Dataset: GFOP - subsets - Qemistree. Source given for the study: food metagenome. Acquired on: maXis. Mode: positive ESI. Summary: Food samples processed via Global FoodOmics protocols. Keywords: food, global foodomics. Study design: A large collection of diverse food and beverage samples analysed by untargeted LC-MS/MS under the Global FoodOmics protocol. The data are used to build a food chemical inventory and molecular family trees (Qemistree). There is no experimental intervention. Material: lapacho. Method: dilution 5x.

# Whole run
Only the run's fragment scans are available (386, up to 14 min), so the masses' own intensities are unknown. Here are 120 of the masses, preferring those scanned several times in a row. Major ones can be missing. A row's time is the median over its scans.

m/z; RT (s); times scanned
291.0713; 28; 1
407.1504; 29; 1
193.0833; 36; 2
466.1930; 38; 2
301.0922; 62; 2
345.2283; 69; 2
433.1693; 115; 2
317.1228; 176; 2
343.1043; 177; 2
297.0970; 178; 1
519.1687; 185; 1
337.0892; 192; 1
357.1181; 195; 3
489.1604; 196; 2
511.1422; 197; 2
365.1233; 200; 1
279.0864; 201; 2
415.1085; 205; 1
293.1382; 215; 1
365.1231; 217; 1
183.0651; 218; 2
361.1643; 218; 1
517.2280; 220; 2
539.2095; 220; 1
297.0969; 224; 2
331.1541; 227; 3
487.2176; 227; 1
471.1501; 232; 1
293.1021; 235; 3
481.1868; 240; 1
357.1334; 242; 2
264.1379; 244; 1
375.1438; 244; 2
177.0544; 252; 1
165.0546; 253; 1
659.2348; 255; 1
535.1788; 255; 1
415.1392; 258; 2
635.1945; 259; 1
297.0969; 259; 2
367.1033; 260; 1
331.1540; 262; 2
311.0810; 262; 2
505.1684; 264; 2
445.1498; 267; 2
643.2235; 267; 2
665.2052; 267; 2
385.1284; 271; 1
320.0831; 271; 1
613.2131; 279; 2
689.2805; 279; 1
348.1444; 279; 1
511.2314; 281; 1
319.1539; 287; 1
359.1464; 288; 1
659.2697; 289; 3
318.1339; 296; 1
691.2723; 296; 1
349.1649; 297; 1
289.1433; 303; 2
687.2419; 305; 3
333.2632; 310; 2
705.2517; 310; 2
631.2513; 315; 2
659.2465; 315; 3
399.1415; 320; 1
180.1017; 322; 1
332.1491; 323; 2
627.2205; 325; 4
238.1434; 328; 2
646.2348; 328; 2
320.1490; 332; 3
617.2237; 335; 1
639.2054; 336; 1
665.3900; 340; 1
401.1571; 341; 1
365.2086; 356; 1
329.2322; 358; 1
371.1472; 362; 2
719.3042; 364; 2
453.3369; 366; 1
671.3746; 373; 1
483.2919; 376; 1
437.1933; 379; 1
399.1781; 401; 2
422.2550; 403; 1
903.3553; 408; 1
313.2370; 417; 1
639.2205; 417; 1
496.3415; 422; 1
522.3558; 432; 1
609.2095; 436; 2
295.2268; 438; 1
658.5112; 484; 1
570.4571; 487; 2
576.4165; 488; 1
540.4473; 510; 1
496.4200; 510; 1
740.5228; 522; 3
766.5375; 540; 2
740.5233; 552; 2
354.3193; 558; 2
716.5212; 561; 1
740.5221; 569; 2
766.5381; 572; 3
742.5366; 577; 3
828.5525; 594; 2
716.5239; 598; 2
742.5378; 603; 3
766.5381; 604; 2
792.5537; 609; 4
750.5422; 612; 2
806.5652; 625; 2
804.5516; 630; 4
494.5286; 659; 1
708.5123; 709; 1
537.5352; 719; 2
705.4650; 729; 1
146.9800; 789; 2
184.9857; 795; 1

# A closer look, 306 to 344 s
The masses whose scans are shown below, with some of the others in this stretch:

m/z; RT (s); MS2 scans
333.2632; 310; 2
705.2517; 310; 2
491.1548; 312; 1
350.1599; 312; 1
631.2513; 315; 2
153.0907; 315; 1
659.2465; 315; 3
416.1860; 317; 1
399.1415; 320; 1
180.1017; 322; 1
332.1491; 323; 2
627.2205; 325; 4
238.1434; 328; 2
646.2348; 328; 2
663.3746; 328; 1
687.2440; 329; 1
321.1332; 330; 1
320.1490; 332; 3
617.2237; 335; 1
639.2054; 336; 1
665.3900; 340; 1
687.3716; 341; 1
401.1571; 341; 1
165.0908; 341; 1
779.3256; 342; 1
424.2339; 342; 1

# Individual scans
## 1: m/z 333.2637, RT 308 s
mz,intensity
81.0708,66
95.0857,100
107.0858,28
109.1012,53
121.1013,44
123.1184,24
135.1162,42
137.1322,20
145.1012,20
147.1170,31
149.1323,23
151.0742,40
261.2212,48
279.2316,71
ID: Likely formula C18H36O5 ([M+H]+, ion C18H37O5+). Confidence 0.97. Class: Fatty Acyls.
Peak assignments: 279.2316 C18H31O2+ loss of 3 H2O; 261.2212 C18H29O+; 149.1323 C11H17+; 147.1170 C11H15+; 145.1012 C11H13+; 137.1322 C10H17+; 135.1162 C10H15+; 121.1013 C9H13+; 109.1012 C8H13+; 107.0858 C8H11+; 95.0857 C7H11+; 81.0708 C6H9+

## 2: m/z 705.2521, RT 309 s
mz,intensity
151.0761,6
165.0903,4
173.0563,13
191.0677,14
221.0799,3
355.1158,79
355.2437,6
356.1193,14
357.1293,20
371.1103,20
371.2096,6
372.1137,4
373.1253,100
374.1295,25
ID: Tentative composition C36H42NaO13+. This ion alone may not settle the call. Confidence 0.81.
Peak assignments: 373.1253 C18H22NaO7+; 371.1103 C18H20NaO7+; 357.1293 C18H22NaO6+; 355.1158 C18H20NaO6+; 191.0677 C9H12NaO3+; 173.0563 C9H10NaO2+; 165.0903 C10H13O2+; 151.0761 C9H11O2+

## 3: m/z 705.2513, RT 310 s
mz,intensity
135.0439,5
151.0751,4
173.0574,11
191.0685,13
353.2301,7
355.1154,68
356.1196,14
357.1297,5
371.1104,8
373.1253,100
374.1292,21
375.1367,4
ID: Tentative composition C36H42NaO13+. This ion alone may not settle the call. Confidence 0.88.
Peak assignments: 373.1253 C18H22NaO7+; 371.1104 C18H20NaO7+; 357.1297 C18H22NaO6+; 355.1154 C18H20NaO6+; 191.0685 C9H12NaO3+; 173.0574 C9H10NaO2+; 151.0751 C9H11O2+; 135.0439 C8H7O2+

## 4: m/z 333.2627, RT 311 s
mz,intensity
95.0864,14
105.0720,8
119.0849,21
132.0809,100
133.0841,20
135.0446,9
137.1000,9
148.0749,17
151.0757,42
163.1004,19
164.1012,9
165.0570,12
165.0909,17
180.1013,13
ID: The ion is C18H37O5+. This scan alone may not settle the call. Much of the strong signal is not assigned to this ion.

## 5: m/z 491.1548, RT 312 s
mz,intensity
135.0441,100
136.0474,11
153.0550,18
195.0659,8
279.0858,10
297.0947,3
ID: The ion is C24H27O11+. Confidence 0.99.
Chance of each structure for C24H26O11 [M+H]+: COc1ccc(C(=O)OCC2OC(Oc3cc(O)c4c(c3)CC(C)OC4=O)C(O)C(O)C2O)cc1, p=43%; not listed, p=57%
Peak assignments: 279.0858 C14H15O6+; 195.0659 C10H11O4+; 153.0550 C8H9O3+; 135.0441 C8H7O2+

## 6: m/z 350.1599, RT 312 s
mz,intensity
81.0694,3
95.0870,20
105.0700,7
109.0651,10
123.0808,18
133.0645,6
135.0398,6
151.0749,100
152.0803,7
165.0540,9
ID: Tentative composition C18H24NO6+. Confidence 0.66.
Peak assignments: 165.0540 C9H9O3+; 151.0749 C9H11O2+; 133.0645 C9H9O+; 123.0808 C8H11O+; 109.0651 C7H9O+; 105.0700 C8H9+

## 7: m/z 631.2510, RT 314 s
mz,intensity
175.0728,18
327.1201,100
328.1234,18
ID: The ion is C34H40NaO10+. Confidence 0.97.
Peak assignments: 327.1201 C17H20NaO5+; 175.0728 C9H12NaO2+

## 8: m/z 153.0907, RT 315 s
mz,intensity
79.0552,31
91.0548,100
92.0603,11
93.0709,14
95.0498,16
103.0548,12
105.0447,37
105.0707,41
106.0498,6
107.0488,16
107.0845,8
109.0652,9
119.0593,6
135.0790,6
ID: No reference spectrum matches. Formula: undetermined. Neutral losses: C2H6O to 107.0488. Small ions: 109.0652 C7H9O+, 95.0498 C6H7O+, 91.0548 C7H7+. Often a marker: 91.0548 (benzyl or tropylium); isomers are possible.

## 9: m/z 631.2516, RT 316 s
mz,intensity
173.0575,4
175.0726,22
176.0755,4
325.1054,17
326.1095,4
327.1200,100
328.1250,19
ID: The ion is C34H40NaO10+. Confidence 0.97.
Peak assignments: 327.1200 C17H20NaO5+; 325.1054 C17H18NaO5+; 175.0726 C9H12NaO2+; 173.0575 C9H10NaO2+

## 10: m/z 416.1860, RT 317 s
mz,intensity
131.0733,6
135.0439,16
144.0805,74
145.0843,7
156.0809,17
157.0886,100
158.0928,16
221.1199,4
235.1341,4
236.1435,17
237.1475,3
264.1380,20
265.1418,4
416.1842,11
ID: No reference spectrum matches. Formula: undetermined. Small ions: 156.0809 C11H10N+, 144.0805 C10H10N+.

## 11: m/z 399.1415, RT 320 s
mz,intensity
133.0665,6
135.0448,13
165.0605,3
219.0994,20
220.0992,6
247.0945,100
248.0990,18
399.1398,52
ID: Tentative composition C20H24NaO7+. Confidence 0.87.
Peak assignments: 399.1398 C20H24NaO7+ (precursor); 247.0945 C12H16NaO4+; 219.0994 C11H16NaO3+; 135.0448 C8H7O2+

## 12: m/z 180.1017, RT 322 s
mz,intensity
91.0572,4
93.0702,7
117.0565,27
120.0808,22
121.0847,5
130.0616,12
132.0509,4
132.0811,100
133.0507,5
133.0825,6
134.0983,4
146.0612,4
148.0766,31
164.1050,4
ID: Likely formula C10H13NO2 ([M+H]+, ion C10H14NO2+). Confidence 0.90.
Chance of each structure for C10H13NO2 [M+H]+: Methyl 2-(dimethylamino)benzoate, COC(=O)c1ccccc1N(C)C, p=22%; not listed, p=78%
Peak assignments: 148.0766 C9H10NO+ loss of CH4O; 132.0811 C9H10N+ loss of CH4O2; 120.0808 C8H10N+ loss of C2H4O2; 117.0565 C8H7N+•; 93.0702 C7H9+ loss of C3H5NO2

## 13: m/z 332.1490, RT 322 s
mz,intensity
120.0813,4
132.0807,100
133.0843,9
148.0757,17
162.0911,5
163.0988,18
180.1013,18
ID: Likely formula C18H21NO5 ([M+H]+, ion C18H22NO5+). Confidence 0.71.
Peak assignments: 180.1013 C10H14NO2+; 163.0988 C10H13NO+•; 162.0911 C10H12NO+; 148.0757 C9H10NO+; 132.0807 C9H10N+; 120.0813 C8H10N+

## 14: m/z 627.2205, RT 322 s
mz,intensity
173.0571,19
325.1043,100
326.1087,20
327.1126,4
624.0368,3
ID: The ion is C34H36NaO10+. Confidence 0.95.
Peak assignments: 325.1043 C17H18NaO5+; 173.0571 C9H10NaO2+

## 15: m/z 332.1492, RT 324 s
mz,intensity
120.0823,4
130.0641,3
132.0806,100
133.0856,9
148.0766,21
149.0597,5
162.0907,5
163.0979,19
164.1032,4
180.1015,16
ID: Likely formula C18H21NO5 ([M+H]+, ion C18H22NO5+). Confidence 0.71.
Peak assignments: 180.1015 C10H14NO2+; 162.0907 C10H12NO+; 149.0597 C9H9O2+; 148.0766 C9H10NO+; 132.0806 C9H10N+

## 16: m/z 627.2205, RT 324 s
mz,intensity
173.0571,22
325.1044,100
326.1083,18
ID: The ion is C34H36NaO10+. Confidence 0.95.
Peak assignments: 325.1044 C17H18NaO5+; 173.0571 C9H10NaO2+

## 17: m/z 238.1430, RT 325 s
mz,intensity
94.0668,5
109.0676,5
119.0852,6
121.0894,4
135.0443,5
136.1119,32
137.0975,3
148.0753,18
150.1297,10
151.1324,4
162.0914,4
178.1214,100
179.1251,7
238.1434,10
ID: The ion is C13H20NO3+. This scan alone may not settle the call.

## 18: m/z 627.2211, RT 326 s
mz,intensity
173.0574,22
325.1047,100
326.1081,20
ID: The ion is C34H36NaO10+. Confidence 0.95.
Peak assignments: 325.1047 C17H18NaO5+; 173.0574 C9H10NaO2+

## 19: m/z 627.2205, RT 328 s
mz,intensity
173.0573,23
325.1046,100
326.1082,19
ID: The ion is C34H36NaO10+. Confidence 0.95.
Peak assignments: 325.1046 C17H18NaO5+; 173.0573 C9H10NaO2+

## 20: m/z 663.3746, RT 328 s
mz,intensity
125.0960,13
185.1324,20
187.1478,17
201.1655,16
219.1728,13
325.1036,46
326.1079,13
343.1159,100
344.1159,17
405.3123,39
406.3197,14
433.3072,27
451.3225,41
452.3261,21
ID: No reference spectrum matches. Formula: undetermined. Small ions: 125.0960 C8H13O+.

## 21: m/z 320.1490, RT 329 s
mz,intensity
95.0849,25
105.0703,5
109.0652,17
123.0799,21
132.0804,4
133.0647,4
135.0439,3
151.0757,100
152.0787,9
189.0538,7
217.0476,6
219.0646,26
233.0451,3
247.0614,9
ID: The ion is C17H22NO5+. Confidence 0.99.
Peak assignments: 219.0646 C12H11O4+; 189.0538 C11H9O3+; 151.0757 C9H11O2+; 133.0647 C9H9O+; 123.0799 C8H11O+; 109.0652 C7H9O+; 105.0703 C8H9+; 95.0849 C7H11+

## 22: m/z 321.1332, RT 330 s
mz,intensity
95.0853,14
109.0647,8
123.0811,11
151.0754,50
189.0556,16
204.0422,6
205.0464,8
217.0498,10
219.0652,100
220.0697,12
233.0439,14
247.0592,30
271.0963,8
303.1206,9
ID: Likely formula C17H20O6 ([M+H]+, ion C17H21O6+). Confidence 0.81.
Peak assignments: 271.0963 C16H15O4+; 247.0592 C13H11O5+ loss of C4H10O; 233.0439 C12H9O5+ loss of C5H12O; 219.0652 C12H11O4+; 217.0498 C12H9O4+; 189.0556 C11H9O3+; 151.0754 C9H11O2+; 123.0811 C8H11O+; 109.0647 C7H9O+; 95.0853 C7H11+

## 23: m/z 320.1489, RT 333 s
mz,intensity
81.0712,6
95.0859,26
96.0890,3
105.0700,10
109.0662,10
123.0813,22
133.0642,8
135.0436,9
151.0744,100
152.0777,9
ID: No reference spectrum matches. Formula: undetermined. Small ions: 105.0700 C8H9+, 95.0859 C7H11+.

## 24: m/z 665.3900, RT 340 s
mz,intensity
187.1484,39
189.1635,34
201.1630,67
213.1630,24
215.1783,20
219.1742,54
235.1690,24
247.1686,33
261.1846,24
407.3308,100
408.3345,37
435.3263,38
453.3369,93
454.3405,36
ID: Tentatively CC1(C)CCC2(C(=O)O)CCC3(C)C(=CCC4C5(C)CC(O)C(OC6OC(C(=O)O)C(O)C(O)C6O)C(C)(CO)C5CCC43C)C2C1 or a related isomer (C36H56O11, [M+H]+). Confidence 0.52.
Peak assignments: 453.3369 C30H45O3+; 435.3263 C30H43O2+; 407.3308 C29H43O+; 261.1846 C17H25O2+; 247.1686 C16H23O2+; 235.1690 C15H23O2+; 219.1742 C15H23O+; 213.1630 C16H21+; 201.1630 C15H21+; 189.1635 C14H21+; 187.1484 C14H19+

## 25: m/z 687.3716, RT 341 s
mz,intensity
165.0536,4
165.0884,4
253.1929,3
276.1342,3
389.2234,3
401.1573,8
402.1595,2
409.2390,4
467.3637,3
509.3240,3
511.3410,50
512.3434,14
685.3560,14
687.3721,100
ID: Elutes with scan 24, and together they fit one molecule, C36H56O11, as [M+H]+ there and [M+Na]+ here. So this ion is probably C36H56NaO11+.
Peak assignments: 687.3721 C36H56NaO11+ (precursor); 409.2390 C26H33O4+; 401.1573 C20H26NaO7+; 165.0884 C8H14NaO2+

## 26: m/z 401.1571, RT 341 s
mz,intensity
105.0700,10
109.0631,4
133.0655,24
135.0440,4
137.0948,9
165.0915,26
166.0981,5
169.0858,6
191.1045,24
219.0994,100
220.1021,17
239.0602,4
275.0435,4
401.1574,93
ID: Likely formula C20H26O7 ([M+Na]+, ion C20H26NaO7+). Confidence 0.89.
Peak assignments: 401.1574 C20H26NaO7+ (precursor); 219.0994 C11H16NaO3+; 191.1045 C10H16NaO2+; 169.0858 C9H13O3+; 165.0915 C10H13O2+; 135.0440 C8H7O2+; 133.0655 C9H9O+; 105.0700 C8H9+

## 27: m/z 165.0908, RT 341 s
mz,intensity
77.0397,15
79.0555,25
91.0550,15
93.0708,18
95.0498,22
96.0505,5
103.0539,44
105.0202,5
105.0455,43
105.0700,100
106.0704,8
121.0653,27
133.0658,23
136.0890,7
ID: Likely formula C10H12O2 ([M+H]+, ion C10H13O2+). Confidence 0.86.
Peak assignments: 121.0653 C8H9O+ loss of C2H4O; 105.0700 C8H9+ loss of C2H4O2; 103.0539 C8H7+ loss of C2H6O2; 95.0498 C6H7O+ loss of C4H6O; 93.0708 C7H9+ loss of C3H4O2; 91.0550 C7H7+ loss of C3H6O2

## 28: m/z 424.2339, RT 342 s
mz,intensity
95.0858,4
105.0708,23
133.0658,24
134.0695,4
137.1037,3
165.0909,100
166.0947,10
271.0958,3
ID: Tentative composition C23H30N5O3+. Confidence 0.64.
Peak assignments: 165.0909 C10H13O2+; 105.0708 C8H9+

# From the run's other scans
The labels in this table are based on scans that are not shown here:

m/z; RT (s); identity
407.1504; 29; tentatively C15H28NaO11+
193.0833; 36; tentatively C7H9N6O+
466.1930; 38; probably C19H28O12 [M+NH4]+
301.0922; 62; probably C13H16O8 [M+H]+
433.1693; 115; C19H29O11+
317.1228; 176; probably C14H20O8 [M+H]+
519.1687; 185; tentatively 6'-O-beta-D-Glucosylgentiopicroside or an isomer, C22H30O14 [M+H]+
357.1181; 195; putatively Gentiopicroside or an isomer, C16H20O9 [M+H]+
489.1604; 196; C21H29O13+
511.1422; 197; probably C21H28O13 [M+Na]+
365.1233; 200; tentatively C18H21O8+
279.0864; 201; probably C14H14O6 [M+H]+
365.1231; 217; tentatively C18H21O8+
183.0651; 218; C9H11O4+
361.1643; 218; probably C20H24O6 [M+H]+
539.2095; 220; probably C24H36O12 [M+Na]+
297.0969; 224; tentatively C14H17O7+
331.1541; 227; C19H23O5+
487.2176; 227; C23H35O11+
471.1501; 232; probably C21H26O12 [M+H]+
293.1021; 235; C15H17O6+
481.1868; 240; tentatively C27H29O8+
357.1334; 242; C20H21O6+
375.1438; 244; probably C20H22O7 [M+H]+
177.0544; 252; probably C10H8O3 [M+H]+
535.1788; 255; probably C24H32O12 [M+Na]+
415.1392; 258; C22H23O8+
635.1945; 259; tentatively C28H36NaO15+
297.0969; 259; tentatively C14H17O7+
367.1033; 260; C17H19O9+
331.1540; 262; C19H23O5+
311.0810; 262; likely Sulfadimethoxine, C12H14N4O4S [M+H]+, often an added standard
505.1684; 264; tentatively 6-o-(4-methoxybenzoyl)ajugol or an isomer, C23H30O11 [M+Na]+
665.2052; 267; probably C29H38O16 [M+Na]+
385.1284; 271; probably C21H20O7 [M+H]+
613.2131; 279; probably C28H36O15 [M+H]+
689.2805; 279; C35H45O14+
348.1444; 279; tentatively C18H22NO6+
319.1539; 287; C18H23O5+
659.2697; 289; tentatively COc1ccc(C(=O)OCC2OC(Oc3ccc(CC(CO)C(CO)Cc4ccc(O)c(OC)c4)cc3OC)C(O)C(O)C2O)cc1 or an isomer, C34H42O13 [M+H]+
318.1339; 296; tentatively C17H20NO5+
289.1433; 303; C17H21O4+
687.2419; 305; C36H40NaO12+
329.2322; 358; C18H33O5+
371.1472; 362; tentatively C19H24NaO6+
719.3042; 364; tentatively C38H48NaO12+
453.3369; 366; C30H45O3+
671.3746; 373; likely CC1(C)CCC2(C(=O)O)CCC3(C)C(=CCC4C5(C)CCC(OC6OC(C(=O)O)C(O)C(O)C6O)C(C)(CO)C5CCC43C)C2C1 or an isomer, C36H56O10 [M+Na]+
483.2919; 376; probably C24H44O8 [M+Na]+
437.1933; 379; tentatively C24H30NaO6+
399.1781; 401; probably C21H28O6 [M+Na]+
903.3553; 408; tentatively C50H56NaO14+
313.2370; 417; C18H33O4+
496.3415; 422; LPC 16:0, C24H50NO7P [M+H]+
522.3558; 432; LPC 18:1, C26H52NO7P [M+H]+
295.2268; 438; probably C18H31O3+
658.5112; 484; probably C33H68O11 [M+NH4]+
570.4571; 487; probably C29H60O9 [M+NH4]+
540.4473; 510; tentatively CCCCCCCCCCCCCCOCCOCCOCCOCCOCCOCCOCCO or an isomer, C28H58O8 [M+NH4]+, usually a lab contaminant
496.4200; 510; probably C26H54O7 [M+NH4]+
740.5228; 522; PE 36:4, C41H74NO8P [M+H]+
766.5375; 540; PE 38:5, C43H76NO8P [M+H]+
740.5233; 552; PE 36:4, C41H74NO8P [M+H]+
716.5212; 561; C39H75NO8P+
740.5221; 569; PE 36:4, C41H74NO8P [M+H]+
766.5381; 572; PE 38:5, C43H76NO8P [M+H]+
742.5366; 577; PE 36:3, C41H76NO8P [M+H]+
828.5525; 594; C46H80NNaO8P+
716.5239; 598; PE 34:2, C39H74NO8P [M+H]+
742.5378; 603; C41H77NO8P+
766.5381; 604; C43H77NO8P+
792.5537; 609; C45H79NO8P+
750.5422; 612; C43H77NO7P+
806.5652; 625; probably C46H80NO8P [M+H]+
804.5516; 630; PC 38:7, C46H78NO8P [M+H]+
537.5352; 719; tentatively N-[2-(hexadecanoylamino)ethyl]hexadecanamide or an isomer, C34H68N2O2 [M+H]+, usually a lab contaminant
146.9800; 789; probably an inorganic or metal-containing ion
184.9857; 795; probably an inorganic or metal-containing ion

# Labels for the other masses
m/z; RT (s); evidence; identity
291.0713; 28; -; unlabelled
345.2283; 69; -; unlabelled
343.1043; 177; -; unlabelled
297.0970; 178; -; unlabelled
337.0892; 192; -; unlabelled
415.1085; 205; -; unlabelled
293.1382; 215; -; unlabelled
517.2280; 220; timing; probably [M+H]+ of the molecule that gives 539.2095 (C24H36O12)
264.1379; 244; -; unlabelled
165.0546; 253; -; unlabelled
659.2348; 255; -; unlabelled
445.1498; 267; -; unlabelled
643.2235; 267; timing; probably [M+H]+ of the molecule that gives 665.2052 (C29H38O16)
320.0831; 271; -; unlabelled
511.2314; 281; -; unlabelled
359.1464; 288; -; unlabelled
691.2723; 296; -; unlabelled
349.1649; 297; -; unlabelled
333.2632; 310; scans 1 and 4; probably C18H36O5 [M+H]+
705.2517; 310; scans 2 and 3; tentatively C36H42NaO13+
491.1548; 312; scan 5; C24H27O11+
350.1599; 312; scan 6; tentatively C18H24NO6+
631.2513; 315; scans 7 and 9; C34H40NaO10+
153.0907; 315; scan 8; unlabelled
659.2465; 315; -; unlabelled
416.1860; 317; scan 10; unlabelled
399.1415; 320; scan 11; tentatively C20H24NaO7+
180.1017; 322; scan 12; probably C10H13NO2 [M+H]+
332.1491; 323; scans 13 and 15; probably C18H21NO5 [M+H]+
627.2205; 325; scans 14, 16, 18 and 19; C34H36NaO10+
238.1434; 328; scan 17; probably C13H20NO3+
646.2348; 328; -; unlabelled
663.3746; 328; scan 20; unlabelled
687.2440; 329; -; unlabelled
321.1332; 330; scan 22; probably C17H20O6 [M+H]+
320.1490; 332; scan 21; C17H22NO5+
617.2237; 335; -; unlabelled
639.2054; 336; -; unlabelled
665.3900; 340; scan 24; tentatively CC1(C)CCC2(C(=O)O)CCC3(C)C(=CCC4C5(C)CC(O)C(OC6OC(C(=O)O)C(O)C(O)C6O)C(C)(CO)C5CCC43C)C2C1 or an isomer, C36H56O11 [M+H]+
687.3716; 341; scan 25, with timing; probably [M+Na]+ of the molecule that gives 665.3900 (C36H56O11)
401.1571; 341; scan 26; probably C20H26O7 [M+Na]+
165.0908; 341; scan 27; probably C10H12O2 [M+H]+
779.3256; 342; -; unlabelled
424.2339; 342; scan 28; tentatively C23H30N5O3+
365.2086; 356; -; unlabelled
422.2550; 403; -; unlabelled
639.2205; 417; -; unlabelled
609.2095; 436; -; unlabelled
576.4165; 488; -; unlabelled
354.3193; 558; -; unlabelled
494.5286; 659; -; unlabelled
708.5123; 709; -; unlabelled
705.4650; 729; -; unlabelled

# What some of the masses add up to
- At 220 s, 2 masses probably come from one molecule, C24H36O12: 539.2095 [M+Na]+ and 517.2280 [M+H]+.
- At 267 s, 2 masses probably come from one molecule, C29H38O16: 665.2052 [M+Na]+ and 643.2235 [M+H]+.
- At 340 s, 2 masses probably come from one molecule, tentatively CC1(C)CCC2(C(=O)O)CCC3(C)C(=CCC4C5(C)CC(O)C(OC6OC(C(=O)O)C(O)C(O)C6O)C(C)(CO)C5CCC43C)C2C1 or an isomer (C36H56O11): 665.3900 [M+H]+ and 687.3716 [M+Na]+.